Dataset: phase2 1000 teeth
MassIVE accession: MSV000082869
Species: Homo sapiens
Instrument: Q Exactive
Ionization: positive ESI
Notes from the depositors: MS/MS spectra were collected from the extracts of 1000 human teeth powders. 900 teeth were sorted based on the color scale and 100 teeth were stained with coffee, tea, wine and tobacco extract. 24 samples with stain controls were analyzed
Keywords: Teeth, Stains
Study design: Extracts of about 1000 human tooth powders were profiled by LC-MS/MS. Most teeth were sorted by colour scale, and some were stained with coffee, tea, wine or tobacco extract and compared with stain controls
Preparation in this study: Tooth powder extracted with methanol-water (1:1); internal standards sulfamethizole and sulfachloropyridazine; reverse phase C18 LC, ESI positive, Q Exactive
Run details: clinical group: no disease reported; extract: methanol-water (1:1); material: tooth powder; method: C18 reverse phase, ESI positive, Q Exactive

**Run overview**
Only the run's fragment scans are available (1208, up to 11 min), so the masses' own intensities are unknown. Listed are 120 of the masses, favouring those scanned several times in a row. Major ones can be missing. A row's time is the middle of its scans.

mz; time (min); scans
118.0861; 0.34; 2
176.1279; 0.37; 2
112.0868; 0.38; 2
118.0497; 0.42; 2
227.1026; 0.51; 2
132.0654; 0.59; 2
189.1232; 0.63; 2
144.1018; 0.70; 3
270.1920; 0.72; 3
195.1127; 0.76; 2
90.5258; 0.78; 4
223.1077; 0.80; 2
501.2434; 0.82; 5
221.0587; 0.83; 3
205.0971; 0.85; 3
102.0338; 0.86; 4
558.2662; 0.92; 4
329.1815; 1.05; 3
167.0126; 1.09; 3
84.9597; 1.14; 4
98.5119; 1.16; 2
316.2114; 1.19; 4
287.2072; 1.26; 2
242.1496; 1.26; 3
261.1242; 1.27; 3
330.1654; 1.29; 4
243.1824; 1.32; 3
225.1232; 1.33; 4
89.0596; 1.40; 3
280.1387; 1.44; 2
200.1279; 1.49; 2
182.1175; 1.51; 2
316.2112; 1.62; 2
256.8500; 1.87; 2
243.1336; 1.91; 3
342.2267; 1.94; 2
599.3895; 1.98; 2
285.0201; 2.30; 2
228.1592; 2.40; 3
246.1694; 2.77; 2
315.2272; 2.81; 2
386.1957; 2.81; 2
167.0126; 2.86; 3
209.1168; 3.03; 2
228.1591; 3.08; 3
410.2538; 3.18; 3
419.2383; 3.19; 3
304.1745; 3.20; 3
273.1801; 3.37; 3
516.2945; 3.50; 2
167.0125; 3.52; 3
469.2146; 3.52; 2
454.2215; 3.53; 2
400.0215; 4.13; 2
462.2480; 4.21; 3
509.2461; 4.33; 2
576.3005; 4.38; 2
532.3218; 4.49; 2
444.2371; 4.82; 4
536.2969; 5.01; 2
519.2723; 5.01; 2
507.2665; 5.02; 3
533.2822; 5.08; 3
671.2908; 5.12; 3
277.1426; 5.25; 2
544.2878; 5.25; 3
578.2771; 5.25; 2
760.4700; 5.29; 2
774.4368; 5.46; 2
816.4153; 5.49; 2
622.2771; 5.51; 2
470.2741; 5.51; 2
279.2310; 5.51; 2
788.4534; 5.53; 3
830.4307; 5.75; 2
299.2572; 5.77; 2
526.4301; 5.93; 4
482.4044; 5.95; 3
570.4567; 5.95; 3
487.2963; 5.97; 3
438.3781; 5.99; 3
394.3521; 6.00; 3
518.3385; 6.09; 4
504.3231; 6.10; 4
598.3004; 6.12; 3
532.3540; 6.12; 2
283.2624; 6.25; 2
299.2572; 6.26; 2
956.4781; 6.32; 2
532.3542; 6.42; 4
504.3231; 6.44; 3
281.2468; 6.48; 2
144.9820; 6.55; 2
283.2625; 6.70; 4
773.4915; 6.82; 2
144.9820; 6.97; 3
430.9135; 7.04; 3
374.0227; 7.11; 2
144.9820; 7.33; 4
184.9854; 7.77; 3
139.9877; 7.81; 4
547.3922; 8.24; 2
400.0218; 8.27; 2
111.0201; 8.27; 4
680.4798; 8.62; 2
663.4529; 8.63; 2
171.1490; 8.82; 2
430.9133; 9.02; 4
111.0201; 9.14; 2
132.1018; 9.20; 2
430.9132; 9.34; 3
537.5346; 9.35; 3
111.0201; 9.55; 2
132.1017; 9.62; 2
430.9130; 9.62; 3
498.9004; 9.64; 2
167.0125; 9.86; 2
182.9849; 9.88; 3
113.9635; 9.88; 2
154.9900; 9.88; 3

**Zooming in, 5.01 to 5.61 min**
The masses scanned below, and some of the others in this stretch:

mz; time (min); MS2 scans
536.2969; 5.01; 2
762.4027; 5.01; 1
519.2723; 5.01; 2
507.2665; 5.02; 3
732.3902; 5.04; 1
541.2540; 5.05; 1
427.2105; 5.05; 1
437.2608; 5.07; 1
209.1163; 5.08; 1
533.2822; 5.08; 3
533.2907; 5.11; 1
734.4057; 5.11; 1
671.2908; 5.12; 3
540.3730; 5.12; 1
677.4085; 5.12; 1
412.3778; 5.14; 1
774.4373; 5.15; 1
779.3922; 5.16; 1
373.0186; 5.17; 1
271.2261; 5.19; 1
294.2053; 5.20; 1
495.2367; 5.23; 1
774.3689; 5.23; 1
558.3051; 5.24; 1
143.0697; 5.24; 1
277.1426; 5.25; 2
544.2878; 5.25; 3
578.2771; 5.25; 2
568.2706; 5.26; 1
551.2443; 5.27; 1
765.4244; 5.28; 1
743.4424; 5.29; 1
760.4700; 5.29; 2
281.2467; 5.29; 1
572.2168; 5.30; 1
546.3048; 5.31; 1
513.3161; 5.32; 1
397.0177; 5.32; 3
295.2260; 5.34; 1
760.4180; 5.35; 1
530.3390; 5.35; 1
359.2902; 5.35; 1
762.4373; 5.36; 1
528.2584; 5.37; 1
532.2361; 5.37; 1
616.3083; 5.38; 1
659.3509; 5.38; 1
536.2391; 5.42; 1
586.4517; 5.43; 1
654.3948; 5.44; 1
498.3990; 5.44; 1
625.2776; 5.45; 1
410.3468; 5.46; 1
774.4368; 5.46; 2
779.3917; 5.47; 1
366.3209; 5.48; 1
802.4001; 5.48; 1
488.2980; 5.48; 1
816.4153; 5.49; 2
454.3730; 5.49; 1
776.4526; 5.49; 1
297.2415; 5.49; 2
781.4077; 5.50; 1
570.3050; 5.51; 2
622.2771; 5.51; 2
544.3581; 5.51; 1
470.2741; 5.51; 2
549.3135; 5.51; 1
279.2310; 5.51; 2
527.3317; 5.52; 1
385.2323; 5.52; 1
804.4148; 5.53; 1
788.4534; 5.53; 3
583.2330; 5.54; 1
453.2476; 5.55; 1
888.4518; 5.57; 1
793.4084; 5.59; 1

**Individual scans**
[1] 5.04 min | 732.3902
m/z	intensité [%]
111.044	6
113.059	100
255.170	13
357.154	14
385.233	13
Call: Best ion formula, uncertain: C37H59NNaO12+. Another ion of the same compound would help confirm this.
Peak assignments: m/z 111.044 C6H7O2+ | m/z 113.059 C6H9O2+ | m/z 357.154 C17H25O8+ | m/z 385.233 C22H34NaO4+

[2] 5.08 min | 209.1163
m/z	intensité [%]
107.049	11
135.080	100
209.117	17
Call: The ion is C12H17O3+.
Peak assignments: m/z 107.049 C7H7O+ loss of C5H10O2 | m/z 135.080 C9H11O+ loss of C3H6O2 | m/z 209.117 C12H17O3+ (precursor)

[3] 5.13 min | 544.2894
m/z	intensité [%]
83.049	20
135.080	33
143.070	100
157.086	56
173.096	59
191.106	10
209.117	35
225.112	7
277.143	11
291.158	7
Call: Ion C30H42NO8+, likely [M+NH4]+ of C30H38O8; structure open.
Peak assignments: m/z 83.049 C5H7O+ | m/z 135.080 C9H11O+ | m/z 143.070 C7H11O3+ | m/z 157.086 C8H13O3+ | m/z 173.096 C12H13O+ | m/z 191.106 C12H15O2+ | m/z 209.117 C12H17O3+ | m/z 225.112 C12H17O4+ | m/z 277.143 C16H21O4+ | m/z 291.158 C17H23O4+
Structure candidates for C30H38O8 [M+NH4]+, most likely first: C=C(C)C(=O)OCC(O)COc1ccc(C(C)(C)c2ccc(OCC(O)COC(=O)C(=C)CC)cc2)cc1 (in silico) (0.13) | none of these (0.87)

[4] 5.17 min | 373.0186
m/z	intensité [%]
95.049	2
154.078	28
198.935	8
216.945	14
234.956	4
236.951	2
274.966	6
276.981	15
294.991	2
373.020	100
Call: Reads as inorganic or metal-containing ion.

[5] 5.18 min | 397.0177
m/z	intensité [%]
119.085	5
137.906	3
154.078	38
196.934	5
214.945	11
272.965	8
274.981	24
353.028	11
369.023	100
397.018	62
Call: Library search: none. Tentative formulas, best first: C19H14BrN2O3+, score 0.17. Mass differences fit CO to 369.023, CO2 to 353.028.

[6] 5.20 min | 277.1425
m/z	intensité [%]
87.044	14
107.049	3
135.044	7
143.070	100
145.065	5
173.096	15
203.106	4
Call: Best ion formula, uncertain: C16H21O4+.
Peak assignments: m/z 87.044 C4H7O2+ loss of C12H14O2 | m/z 135.044 C8H7O2+ loss of C8H14O2 | m/z 143.070 C7H11O3+ loss of C9H10O | m/z 145.065 C10H9O+ loss of C6H12O3 | m/z 173.096 C12H13O+ loss of C4H8O3 | m/z 203.106 C13H15O2+ loss of C3H6O2
Structure candidates for C16H20O4 [M+H]+, most likely first: C=C(C)C(=O)OCC(O)COc1ccc2c(c1)C2CC (0.08) | C=CCc1ccccc1OCC(O)COC(=O)C(=C)C (in silico) (0.04) | none of these (0.88)

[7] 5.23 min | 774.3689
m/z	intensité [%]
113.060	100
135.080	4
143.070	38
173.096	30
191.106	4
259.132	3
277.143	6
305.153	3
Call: Best ion formula, uncertain: C40H56NO14+.
Peak assignments: m/z 113.060 C6H9O2+ | m/z 135.080 C9H11O+ | m/z 143.070 C7H11O3+ | m/z 173.096 C12H13O+ | m/z 277.143 C16H21O4+

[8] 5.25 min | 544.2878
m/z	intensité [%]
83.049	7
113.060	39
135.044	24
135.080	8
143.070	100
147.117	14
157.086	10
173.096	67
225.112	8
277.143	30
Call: Ion C30H42NO8+, likely [M+NH4]+ of C30H38O8; structure open.
Peak assignments: m/z 83.049 C5H7O+ | m/z 113.060 C6H9O2+ | m/z 135.044 C8H7O2+ | m/z 135.080 C9H11O+ | m/z 143.070 C7H11O3+ | m/z 147.117 C11H15+ | m/z 157.086 C8H13O3+ | m/z 173.096 C12H13O+ | m/z 225.112 C12H17O4+ | m/z 277.143 C16H21O4+
Structure candidates for C30H38O8 [M+NH4]+, most likely first: C=C(C)C(=O)OCC(O)COc1ccc(C(C)(C)c2ccc(OCC(COC(=O)C(=C)C)OC)cc2)cc1 (in silico) (0.09) | C=C(C)C(=O)OCC(O)COc1ccc(C(C)(C)c2ccc(OCC(COC)OC(=O)C(=C)C)cc2)cc1 (in silico) (0.06) | C=C(C)C(=O)OCC(O)COc1ccc(C(C)(C)c2ccc(OCC(O)COC(=O)C(=C)C)cc2C)cc1 (0.05) | none of these (0.80)

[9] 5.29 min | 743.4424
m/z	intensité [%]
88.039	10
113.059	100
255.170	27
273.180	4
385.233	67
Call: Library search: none. Tentative formulas, best first: C36H63N4O12+, score 0.12. By mass alone: 88.039 C3H6NO2+.

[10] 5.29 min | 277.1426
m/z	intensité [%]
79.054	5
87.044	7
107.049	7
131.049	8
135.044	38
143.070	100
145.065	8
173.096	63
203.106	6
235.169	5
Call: Best ion formula, uncertain: C16H21O4+.
Peak assignments: m/z 79.054 C6H7+ loss of C10H14O4 | m/z 87.044 C4H7O2+ loss of C12H14O2 | m/z 107.049 C7H7O+ loss of C9H14O3 | m/z 131.049 C9H7O+ loss of C7H14O3 | m/z 135.044 C8H7O2+ loss of C8H14O2 | m/z 143.070 C7H11O3+ loss of C9H10O | m/z 145.065 C10H9O+ loss of C6H12O3 | m/z 173.096 C12H13O+ loss of C4H8O3 | m/z 203.106 C13H15O2+ loss of C3H6O2

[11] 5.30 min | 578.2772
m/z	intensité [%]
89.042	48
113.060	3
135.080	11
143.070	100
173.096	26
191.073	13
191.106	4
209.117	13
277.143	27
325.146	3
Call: Ion C30H44NO8S+, likely [M+NH4]+ of C30H40O8S; structure open.
Peak assignments: m/z 89.042 C4H9S+ | m/z 135.080 C9H11O+ | m/z 143.070 C7H11O3+ | m/z 173.096 C12H13O+ | m/z 191.073 C8H15O3S+ | m/z 191.106 C12H15O2+ | m/z 209.117 C12H17O3+ | m/z 277.143 C16H21O4+
Structure candidates for C30H40O8S [M+NH4]+, most likely first: C=C(C)C(=O)OCC(O)COc1ccc(C(C)(C)c2ccc(OCC(O)COC(=O)C(C)(C)SC)cc2)cc1 (in silico) (0.12) | none of these (0.88)

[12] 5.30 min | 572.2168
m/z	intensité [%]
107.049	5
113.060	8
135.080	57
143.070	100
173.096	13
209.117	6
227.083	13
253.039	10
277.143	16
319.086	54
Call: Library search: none. Tentative formulas, best first: C26H40NO9P2+, score 0.10. By mass alone: 143.070 C7H11O3+, 135.080 C9H11O+, 107.049 C7H7O+.

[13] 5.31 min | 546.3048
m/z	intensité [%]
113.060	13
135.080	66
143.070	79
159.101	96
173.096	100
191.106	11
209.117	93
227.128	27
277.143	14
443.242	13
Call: Tentatively C=C(C)C(=O)OCC(O)COc1ccc(C(C)(C)c2ccc(OCC(O)COC(=O)C(C)(C)C)cc2)cc1 or a related isomer (C30H40O8, [M+NH4]+).
Peak assignments: m/z 113.060 C6H9O2+ | m/z 135.080 C9H11O+ | m/z 143.070 C7H11O3+ | m/z 159.101 C8H15O3+ | m/z 173.096 C12H13O+ | m/z 191.106 C12H15O2+ | m/z 209.117 C12H17O3+ | m/z 227.128 C12H19O4+ | m/z 277.143 C16H21O4+ | m/z 443.242 C26H35O6+ loss of C4H9NO2
Structure candidates for C30H40O8 [M+NH4]+, most likely first: C=C(C)C(=O)OCC(O)COc1ccc(C(C)(C)c2ccc(OCC(O)COC(=O)C(C)(C)C)cc2)cc1 (0.41) | C=C(C)C(=O)OCC(O)COc1ccc(C(C)(C)c2ccc(OCC(O)COC(=O)C(C)CC)cc2)cc1 (in silico) (0.03) | none of these (0.56)

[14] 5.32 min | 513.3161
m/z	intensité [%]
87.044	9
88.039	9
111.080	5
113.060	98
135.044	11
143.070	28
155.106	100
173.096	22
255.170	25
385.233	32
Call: Best ion formula, uncertain: C26H45N2O8+.
Peak assignments: m/z 87.044 C4H7O2+ | m/z 88.039 C3H6NO2+ | m/z 111.080 C7H11O+ | m/z 113.060 C6H9O2+ | m/z 135.044 C8H7O2+ | m/z 143.070 C7H11O3+ | m/z 155.106 C9H15O2+ | m/z 173.096 C12H13O+ | m/z 255.170 C13H23N2O3+ | m/z 385.233 C19H33N2O6+ loss of C7H12O2

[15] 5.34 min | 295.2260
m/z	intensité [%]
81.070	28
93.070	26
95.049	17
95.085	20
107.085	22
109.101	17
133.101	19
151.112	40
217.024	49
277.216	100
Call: Tentatively the lipid FA 18:3;O (C18H30O3, [M+H]+).
Peak assignments: m/z 81.070 C6H9+ | m/z 93.070 C7H9+ | m/z 95.049 C6H7O+ | m/z 95.085 C7H11+ | m/z 107.085 C8H11+ loss of C10H20O3 | m/z 109.101 C8H13+ loss of C10H18O3 | m/z 133.101 C10H13+ loss of C8H18O3 | m/z 151.112 C10H15O+ loss of C8H16O2 | m/z 277.216 C18H29O2+ loss of H2O

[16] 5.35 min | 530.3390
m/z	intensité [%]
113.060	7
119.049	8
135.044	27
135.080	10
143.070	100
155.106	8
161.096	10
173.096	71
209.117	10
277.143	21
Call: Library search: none. Tentative formulas, best first: C31H49NO4P+, score 0.17. By mass alone: 143.070 C7H11O3+.

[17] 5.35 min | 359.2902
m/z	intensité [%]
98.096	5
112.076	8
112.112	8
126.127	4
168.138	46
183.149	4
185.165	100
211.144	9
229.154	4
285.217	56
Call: Ion C19H39N2O4+, likely [M+H]+ of C19H38N2O4; structure open.
Peak assignments: m/z 98.096 C6H12N+ | m/z 112.076 C6H10NO+ | m/z 112.112 C7H14N+ | m/z 168.138 C10H18NO+ loss of C9H21NO3 | m/z 185.165 C10H21N2O+ loss of C9H18O3 | m/z 229.154 C11H21N2O3+ loss of C8H18O | m/z 285.217 C15H29N2O3+ loss of C4H10O
Structure candidates for C19H38N2O4 [M+H]+, most likely first: butyl N-[9-(butoxycarbonylamino)nonyl]carbamate, CCCCOC(=O)NCCCCCCCCCNC(=O)OCCCC (0.24) | none of these (0.76)

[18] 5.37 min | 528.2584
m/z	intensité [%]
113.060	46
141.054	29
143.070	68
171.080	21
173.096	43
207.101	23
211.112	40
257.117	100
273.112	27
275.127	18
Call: Ion C29H38NO8+, likely [M+NH4]+ of C29H34O8; structure open. Likely class: Benzene and substituted derivatives.
Peak assignments: m/z 113.060 C6H9O2+ | m/z 141.054 C7H9O3+ | m/z 143.070 C7H11O3+ | m/z 171.080 C12H11O+ | m/z 173.096 C12H13O+ | m/z 207.101 C12H15O3+ | m/z 211.112 C15H15O+ | m/z 257.117 C16H17O3+ | m/z 273.112 C16H17O4+ | m/z 275.127 C16H19O4+

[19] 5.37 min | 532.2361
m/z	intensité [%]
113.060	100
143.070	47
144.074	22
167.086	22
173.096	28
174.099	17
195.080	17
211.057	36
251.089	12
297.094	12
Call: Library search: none. No formula scored well. By mass alone: 143.070 C7H11O3+, 113.060 C6H9O2+.

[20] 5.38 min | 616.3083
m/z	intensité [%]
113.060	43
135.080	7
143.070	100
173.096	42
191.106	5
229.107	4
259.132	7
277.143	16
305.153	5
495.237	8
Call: Ion C33H46NO10+, likely [M+NH4]+ of C33H42O10; structure open.
Peak assignments: m/z 113.060 C6H9O2+ | m/z 135.080 C9H11O+ | m/z 143.070 C7H11O3+ | m/z 173.096 C12H13O+ | m/z 191.106 C12H15O2+ | m/z 259.132 C16H19O3+ | m/z 277.143 C16H21O4+ | m/z 305.153 C21H21O2+ | m/z 495.237 C29H35O7+ loss of C4H11NO3

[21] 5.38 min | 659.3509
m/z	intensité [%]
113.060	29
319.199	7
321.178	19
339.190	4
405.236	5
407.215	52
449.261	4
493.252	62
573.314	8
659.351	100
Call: Ion C33H52N2NaO10+, likely [M+Na]+ of C33H52N2O10; structure open.
Peak assignments: m/z 113.060 C6H9O2+ | m/z 319.199 C16H28N2NaO3+ | m/z 321.178 C15H26N2NaO4+ | m/z 407.215 C19H32N2NaO6+ | m/z 449.261 C22H38N2NaO6+ | m/z 659.351 C33H52N2NaO10+ (precursor)

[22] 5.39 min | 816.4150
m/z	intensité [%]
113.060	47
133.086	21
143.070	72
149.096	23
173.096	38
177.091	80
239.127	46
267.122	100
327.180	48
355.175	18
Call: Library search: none. No formula scored well. By mass alone: 149.096 C10H13O+, 143.070 C7H11O3+, 133.086 C6H13O3+, 113.060 C6H9O2+. Commonly read as 133.086 (polyethylene glycol unit), though other structures fit.

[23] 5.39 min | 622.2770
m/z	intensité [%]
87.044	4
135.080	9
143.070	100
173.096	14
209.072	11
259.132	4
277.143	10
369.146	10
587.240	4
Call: Ion C32H45ClNO9+, likely [M+NH4]+ of C32H41ClO9; structure open.
Peak assignments: m/z 87.044 C4H7O2+ | m/z 135.080 C9H11O+ | m/z 143.070 C7H11O3+ | m/z 173.096 C12H13O+ | m/z 209.072 C12H14ClO+ | m/z 277.143 C16H21O4+ | m/z 369.146 C19H26ClO5+
Structure candidates for C32H41ClO9 [M+NH4]+, most likely first: C=C(C)C(=O)OCC(O)COc1ccc(C(C)(C)c2ccc(OCC(CCl)OCC(O)COC(=O)C(=C)C)cc2)cc1 (in silico) (0.12) | none of these (0.88)

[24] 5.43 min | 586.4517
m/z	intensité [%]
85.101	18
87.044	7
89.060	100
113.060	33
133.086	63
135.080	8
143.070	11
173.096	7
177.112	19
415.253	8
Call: Tentatively CCCCCCCCCCCOCCOCCOCCOCCOCCOCCOCCOCCOCCO or a related isomer (C29H60O10, [M+NH4]+). Likely class: Organooxygen compounds.
Peak assignments: m/z 85.101 C6H13+ | m/z 87.044 C4H7O2+ | m/z 89.060 C4H9O2+ | m/z 113.060 C6H9O2+ | m/z 133.086 C6H13O3+ | m/z 135.080 C9H11O+ | m/z 143.070 C7H11O3+ | m/z 173.096 C12H13O+ | m/z 177.112 C8H17O4+ | m/z 415.253 C18H39O10+ loss of C11H25N

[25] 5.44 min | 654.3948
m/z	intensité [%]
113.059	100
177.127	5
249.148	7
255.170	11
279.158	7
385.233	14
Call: Appears at about the same time as scan 21, and together they fit one molecule, C33H52N2O10, as [M+Na]+ there and [M+NH4]+ here. That would make the ion C33H56N3O10+.
Peak assignments: m/z 113.059 C6H9O2+ | m/z 177.127 C12H17O+ | m/z 249.148 C15H21O3+ | m/z 255.170 C13H23N2O3+ | m/z 279.158 C16H23O4+ | m/z 385.233 C19H33N2O6+

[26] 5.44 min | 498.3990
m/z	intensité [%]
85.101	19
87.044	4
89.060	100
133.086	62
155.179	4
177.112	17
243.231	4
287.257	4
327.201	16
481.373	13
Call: Tentatively CCCCCCCCCCCOCCOCCOCCOCCOCCOCCOCCO or a related isomer (C25H52O8, [M+NH4]+).
Peak assignments: m/z 85.101 C6H13+ | m/z 89.060 C4H9O2+ | m/z 133.086 C6H13O3+ | m/z 177.112 C8H17O4+ | m/z 243.231 C15H31O2+ | m/z 327.201 C14H31O8+ loss of C11H25N | m/z 481.373 C25H53O8+ loss of NH3

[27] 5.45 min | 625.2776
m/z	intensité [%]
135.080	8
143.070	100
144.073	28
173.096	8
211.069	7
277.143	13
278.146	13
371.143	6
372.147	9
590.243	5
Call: Likely Benzyl butyl phthalate, CCCCOC(=O)c1ccccc1C(=O)OCc1ccccc1 or a close isomer (C19H20O4, [2M+H]+). Likely class: Benzene and substituted derivatives. Another ion of the same compound would help confirm this.
Peak assignments: m/z 135.080 C9H11O+ | m/z 143.070 C7H11O3+ | m/z 173.096 C12H13O+ | m/z 277.143 C16H21O4+ | m/z 371.143 C28H19O+

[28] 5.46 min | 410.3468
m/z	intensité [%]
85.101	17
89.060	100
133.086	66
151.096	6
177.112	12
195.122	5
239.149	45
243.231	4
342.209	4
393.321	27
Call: Tentatively 2-[2-[2-[2-(2-undecoxyethoxy)ethoxy]ethoxy]ethoxy]ethanol, CCCCCCCCCCCOCCOCCOCCOCCOCCO or a related isomer (C21H44O6, [M+NH4]+).
Peak assignments: m/z 85.101 C6H13+ | m/z 151.096 C6H15O4+ | m/z 195.122 C8H19O5+ | m/z 239.149 C10H23O6+ loss of C11H25N | m/z 393.321 C21H45O6+ loss of NH3

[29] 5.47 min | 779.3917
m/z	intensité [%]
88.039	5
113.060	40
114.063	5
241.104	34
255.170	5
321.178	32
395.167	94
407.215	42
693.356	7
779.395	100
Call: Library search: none. No formula scored well. By mass alone: 113.060 C6H9O2+, 88.039 C3H6NO2+.

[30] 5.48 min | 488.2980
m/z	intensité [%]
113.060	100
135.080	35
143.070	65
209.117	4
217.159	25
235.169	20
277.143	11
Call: Best ion formula, uncertain: C28H42NO6+. This scan alone may not settle the call.
Peak assignments: m/z 113.060 C6H9O2+ | m/z 135.080 C9H11O+ | m/z 143.070 C7H11O3+ | m/z 209.117 C12H17O3+ | m/z 217.159 C15H21O+ | m/z 235.169 C15H23O2+ | m/z 277.143 C16H21O4+

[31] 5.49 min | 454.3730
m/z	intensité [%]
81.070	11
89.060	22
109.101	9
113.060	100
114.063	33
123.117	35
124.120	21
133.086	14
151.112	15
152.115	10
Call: Tentatively CCCCCCCCCCCOCCOCCOCCOCCOCCOCCO or a related isomer (C23H48O7, [M+NH4]+). This scan alone may not settle the call.
Peak assignments: m/z 81.070 C6H9+ | m/z 89.060 C4H9O2+ | m/z 109.101 C8H13+ | m/z 113.060 C6H9O2+ | m/z 123.117 C9H15+ | m/z 133.086 C6H13O3+ | m/z 151.112 C10H15O+

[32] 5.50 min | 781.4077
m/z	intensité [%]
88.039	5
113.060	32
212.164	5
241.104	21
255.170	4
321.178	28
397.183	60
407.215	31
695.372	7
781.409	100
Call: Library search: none. No formula scored well. By mass alone: 113.060 C6H9O2+, 88.039 C3H6NO2+.

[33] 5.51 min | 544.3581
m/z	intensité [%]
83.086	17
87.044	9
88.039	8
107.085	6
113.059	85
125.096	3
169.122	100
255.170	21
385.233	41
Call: Best ion formula, uncertain: C27H50N3O8+.
Peak assignments: m/z 83.086 C6H11+ | m/z 87.044 C4H7O2+ | m/z 88.039 C3H6NO2+ | m/z 107.085 C8H11+ | m/z 113.059 C6H9O2+ | m/z 169.122 C10H17O2+ | m/z 255.170 C13H23N2O3+ | m/z 385.233 C19H33N2O6+ loss of C8H17NO2

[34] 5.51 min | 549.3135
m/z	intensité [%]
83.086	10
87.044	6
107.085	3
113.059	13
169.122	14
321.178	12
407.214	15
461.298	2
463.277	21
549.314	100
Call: Ion C27H46N2NaO8+, likely [M+Na]+ of C27H46N2O8; structure open. Likely class: Carboxylic acids and derivatives.
Peak assignments: m/z 83.086 C6H11+ | m/z 87.044 C4H7O2+ | m/z 107.085 C8H11+ | m/z 113.059 C6H9O2+ | m/z 169.122 C10H17O2+ | m/z 321.178 C15H26N2NaO4+ | m/z 407.214 C19H32N2NaO6+ loss of C8H14O2 | m/z 461.298 C24H42N2NaO5+ loss of C3H4O3 | m/z 463.277 C23H40N2NaO6+ loss of C4H6O2 | m/z 549.314 C27H46N2NaO8+ (precursor)

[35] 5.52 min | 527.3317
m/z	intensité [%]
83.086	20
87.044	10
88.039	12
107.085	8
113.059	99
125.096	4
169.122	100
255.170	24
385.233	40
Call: Comes out with scan 34, and the two masses fit one molecule, C27H46N2O8, as [M+Na]+ there and [M+H]+ here. That would make the ion C27H47N2O8+.
Peak assignments: m/z 83.086 C6H11+ | m/z 87.044 C4H7O2+ | m/z 88.039 C3H6NO2+ | m/z 107.085 C8H11+ | m/z 113.059 C6H9O2+ | m/z 169.122 C10H17O2+ | m/z 255.170 C13H23N2O3+ | m/z 385.233 C19H33N2O6+ loss of C8H14O2

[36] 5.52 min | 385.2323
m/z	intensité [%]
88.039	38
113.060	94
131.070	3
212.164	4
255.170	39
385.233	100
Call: Tentatively C=C(C)C(=O)OCCOC(=O)NC1CC(C)(C)CC(C)(CNC(=O)OC)C1 or a related isomer (C19H32N2O6, [M+H]+). Likely class: Carboxylic acids and derivatives.
Peak assignments: m/z 88.039 C3H6NO2+ | m/z 113.060 C6H9O2+ | m/z 212.164 C12H22NO2+ loss of C7H11NO4 | m/z 255.170 C13H23N2O3+ loss of C6H10O3 | m/z 385.233 C19H33N2O6+ (precursor)
Structure candidates for C19H32N2O6 [M+H]+, most likely first: C=C(C)C(=O)OCCOC(=O)NC1CC(C)(C)CC(C)(CNC(=O)OC)C1 (0.41) | C=C(C)C(=O)OCCOC(=O)NCC1(C)CC(NC(=O)OC)CC(C)(C)C1 (in silico) (0.08) | none of these (0.51)

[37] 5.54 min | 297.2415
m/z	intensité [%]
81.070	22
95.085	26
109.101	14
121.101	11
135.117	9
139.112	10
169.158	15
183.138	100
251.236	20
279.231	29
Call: The ion is C18H33O3+.
Peak assignments: m/z 81.070 C6H9+ | m/z 95.085 C7H11+ | m/z 109.101 C8H13+ loss of C10H20O3 | m/z 121.101 C9H13+ loss of C9H20O3 | m/z 135.117 C10H15+ loss of C8H18O3 | m/z 139.112 C9H15O+ loss of C9H18O2 | m/z 169.158 C11H21O+ loss of C7H12O2 | m/z 183.138 C11H19O2+ loss of C7H14O | m/z 251.236 C17H31O+ loss of CH2O2 | m/z 279.231 C18H31O2+ loss of H2O

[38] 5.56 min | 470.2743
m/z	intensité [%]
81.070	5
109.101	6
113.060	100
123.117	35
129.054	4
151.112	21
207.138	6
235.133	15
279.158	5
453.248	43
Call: Ion C24H40NO8+, likely [M+NH4]+ of C24H36O8; structure open.
Peak assignments: m/z 81.070 C6H9+ | m/z 109.101 C8H13+ | m/z 113.060 C6H9O2+ | m/z 123.117 C9H15+ | m/z 151.112 C10H15O+ | m/z 207.138 C13H19O2+ | m/z 235.133 C14H19O3+ | m/z 279.158 C16H23O4+ loss of C8H17NO4 | m/z 453.248 C24H37O8+ loss of NH3

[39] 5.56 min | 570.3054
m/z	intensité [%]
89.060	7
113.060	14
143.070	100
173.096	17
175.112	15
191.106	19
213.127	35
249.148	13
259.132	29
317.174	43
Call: Ion C32H44NO8+, likely [M+NH4]+ of C32H40O8; structure open.
Peak assignments: m/z 113.060 C6H9O2+ | m/z 143.070 C7H11O3+ | m/z 173.096 C12H13O+ | m/z 175.112 C12H15O+ | m/z 191.106 C12H15O2+ | m/z 213.127 C15H17O+ | m/z 249.148 C15H21O3+ | m/z 259.132 C16H19O3+ | m/z 317.174 C19H25O4+

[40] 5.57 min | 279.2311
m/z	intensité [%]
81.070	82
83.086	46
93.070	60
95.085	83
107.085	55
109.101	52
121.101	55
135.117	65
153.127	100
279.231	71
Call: The ion is C18H31O2+.
Peak assignments: m/z 81.070 C6H9+ loss of C12H22O2 | m/z 83.086 C6H11+ loss of C12H20O2 | m/z 93.070 C7H9+ loss of C11H22O2 | m/z 95.085 C7H11+ loss of C11H20O2 | m/z 107.085 C8H11+ loss of C10H20O2 | m/z 109.101 C8H13+ loss of C10H18O2 | m/z 121.101 C9H13+ loss of C9H18O2 | m/z 135.117 C10H15+ loss of C8H16O2 | m/z 153.127 C10H17O+ loss of C8H14O | m/z 279.231 C18H31O2+ (precursor)

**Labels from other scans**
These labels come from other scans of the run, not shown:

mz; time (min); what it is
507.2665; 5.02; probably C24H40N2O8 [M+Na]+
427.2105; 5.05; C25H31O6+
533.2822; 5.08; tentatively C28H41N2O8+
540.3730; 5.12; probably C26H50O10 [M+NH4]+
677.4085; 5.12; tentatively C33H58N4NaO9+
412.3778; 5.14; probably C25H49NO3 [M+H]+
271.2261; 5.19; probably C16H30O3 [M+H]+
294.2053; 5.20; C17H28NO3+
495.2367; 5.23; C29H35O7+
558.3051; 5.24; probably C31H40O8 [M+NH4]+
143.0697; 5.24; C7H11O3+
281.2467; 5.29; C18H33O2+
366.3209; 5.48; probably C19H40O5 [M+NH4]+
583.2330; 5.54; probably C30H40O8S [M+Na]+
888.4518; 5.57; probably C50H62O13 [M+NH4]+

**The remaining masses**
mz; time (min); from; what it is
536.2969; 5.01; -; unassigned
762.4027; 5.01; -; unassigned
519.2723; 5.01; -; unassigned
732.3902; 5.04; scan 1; tentatively C37H59NNaO12+
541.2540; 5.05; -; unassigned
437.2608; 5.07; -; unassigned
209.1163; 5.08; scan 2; C12H17O3+
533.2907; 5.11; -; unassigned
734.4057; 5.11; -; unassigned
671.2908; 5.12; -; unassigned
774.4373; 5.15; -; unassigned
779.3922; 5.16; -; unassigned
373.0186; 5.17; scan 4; probably an inorganic or metal-containing ion
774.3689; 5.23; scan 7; tentatively C40H56NO14+
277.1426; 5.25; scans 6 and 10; tentatively C16H21O4+
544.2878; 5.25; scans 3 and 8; probably C30H38O8 [M+NH4]+
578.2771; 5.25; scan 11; probably C30H40O8S [M+NH4]+
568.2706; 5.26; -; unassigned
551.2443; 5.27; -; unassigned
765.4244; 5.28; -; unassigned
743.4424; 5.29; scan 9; unassigned
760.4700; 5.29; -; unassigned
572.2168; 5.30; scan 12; unassigned
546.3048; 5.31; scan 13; tentatively C=C(C)C(=O)OCC(O)COc1ccc(C(C)(C)c2ccc(OCC(O)COC(=O)C(C)(C)C)cc2)cc1 or an isomer, C30H40O8 [M+NH4]+, usually a lab contaminant
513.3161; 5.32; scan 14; tentatively C26H45N2O8+
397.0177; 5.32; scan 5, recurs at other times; unassigned (perhaps background, or a peak's tail)
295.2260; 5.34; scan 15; tentatively FA 18:3;O, C18H30O3 [M+H]+
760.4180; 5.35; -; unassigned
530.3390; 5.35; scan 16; unassigned
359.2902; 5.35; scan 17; probably C19H38N2O4 [M+H]+
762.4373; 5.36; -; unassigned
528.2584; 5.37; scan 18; probably C29H34O8 [M+NH4]+
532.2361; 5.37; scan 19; unassigned
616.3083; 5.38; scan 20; probably C33H42O10 [M+NH4]+
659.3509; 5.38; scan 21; probably C33H52N2O10 [M+Na]+
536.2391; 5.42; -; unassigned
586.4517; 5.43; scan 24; tentatively CCCCCCCCCCCOCCOCCOCCOCCOCCOCCOCCOCCOCCO or an isomer, C29H60O10 [M+NH4]+, usually a lab contaminant
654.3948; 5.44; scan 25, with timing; probably [M+NH4]+ of the molecule that gives 659.3509 (C33H52N2O10)
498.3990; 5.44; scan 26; tentatively CCCCCCCCCCCOCCOCCOCCOCCOCCOCCOCCO or an isomer, C25H52O8 [M+NH4]+, usually a lab contaminant
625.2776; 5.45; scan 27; likely Benzyl butyl phthalate or an isomer, C19H20O4 [2M+H]+, usually a lab contaminant
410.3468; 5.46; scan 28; tentatively 2-[2-[2-[2-(2-undecoxyethoxy)ethoxy]ethoxy]ethoxy]ethanol or an isomer, C21H44O6 [M+NH4]+, usually a lab contaminant
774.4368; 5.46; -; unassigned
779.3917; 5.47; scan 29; unassigned
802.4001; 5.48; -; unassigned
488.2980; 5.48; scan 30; tentatively C28H42NO6+
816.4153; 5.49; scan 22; unassigned
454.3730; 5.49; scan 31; tentatively CCCCCCCCCCCOCCOCCOCCOCCOCCOCCO or an isomer, C23H48O7 [M+NH4]+, usually a lab contaminant
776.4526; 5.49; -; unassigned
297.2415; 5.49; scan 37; C18H33O3+
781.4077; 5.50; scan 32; unassigned
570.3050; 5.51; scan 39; probably C32H40O8 [M+NH4]+
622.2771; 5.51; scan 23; probably C32H41ClO9 [M+NH4]+
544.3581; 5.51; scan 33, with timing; probably [M+NH4]+ of the molecule that gives 549.3135 (C27H46N2O8)
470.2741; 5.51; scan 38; probably C24H36O8 [M+NH4]+
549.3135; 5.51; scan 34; probably C27H46N2O8 [M+Na]+
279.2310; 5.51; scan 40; C18H31O2+
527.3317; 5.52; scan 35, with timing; probably [M+H]+ of the molecule that gives 549.3135 (C27H46N2O8)
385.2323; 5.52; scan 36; tentatively C=C(C)C(=O)OCCOC(=O)NC1CC(C)(C)CC(C)(CNC(=O)OC)C1 or an isomer, C19H32N2O6 [M+H]+, usually a lab contaminant
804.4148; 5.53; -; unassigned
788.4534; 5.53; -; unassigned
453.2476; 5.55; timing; probably [M+H]+ of the molecule that gives 470.2741 (C24H36O8)
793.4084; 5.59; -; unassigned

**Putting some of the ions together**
- At 5.38 min, 2 masses probably come from one molecule, C33H52N2O10: 659.3509 [M+Na]+ and 654.3948 [M+NH4]+.
- At 5.51 min, 2 masses probably come from one molecule, C24H36O8: 470.2741 [M+NH4]+ and 453.2476 [M+H]+.
- At 5.51 min, 3 masses probably come from one molecule, C27H46N2O8: 549.3135 [M+Na]+, 527.3317 [M+H]+ and 544.3581 [M+NH4]+.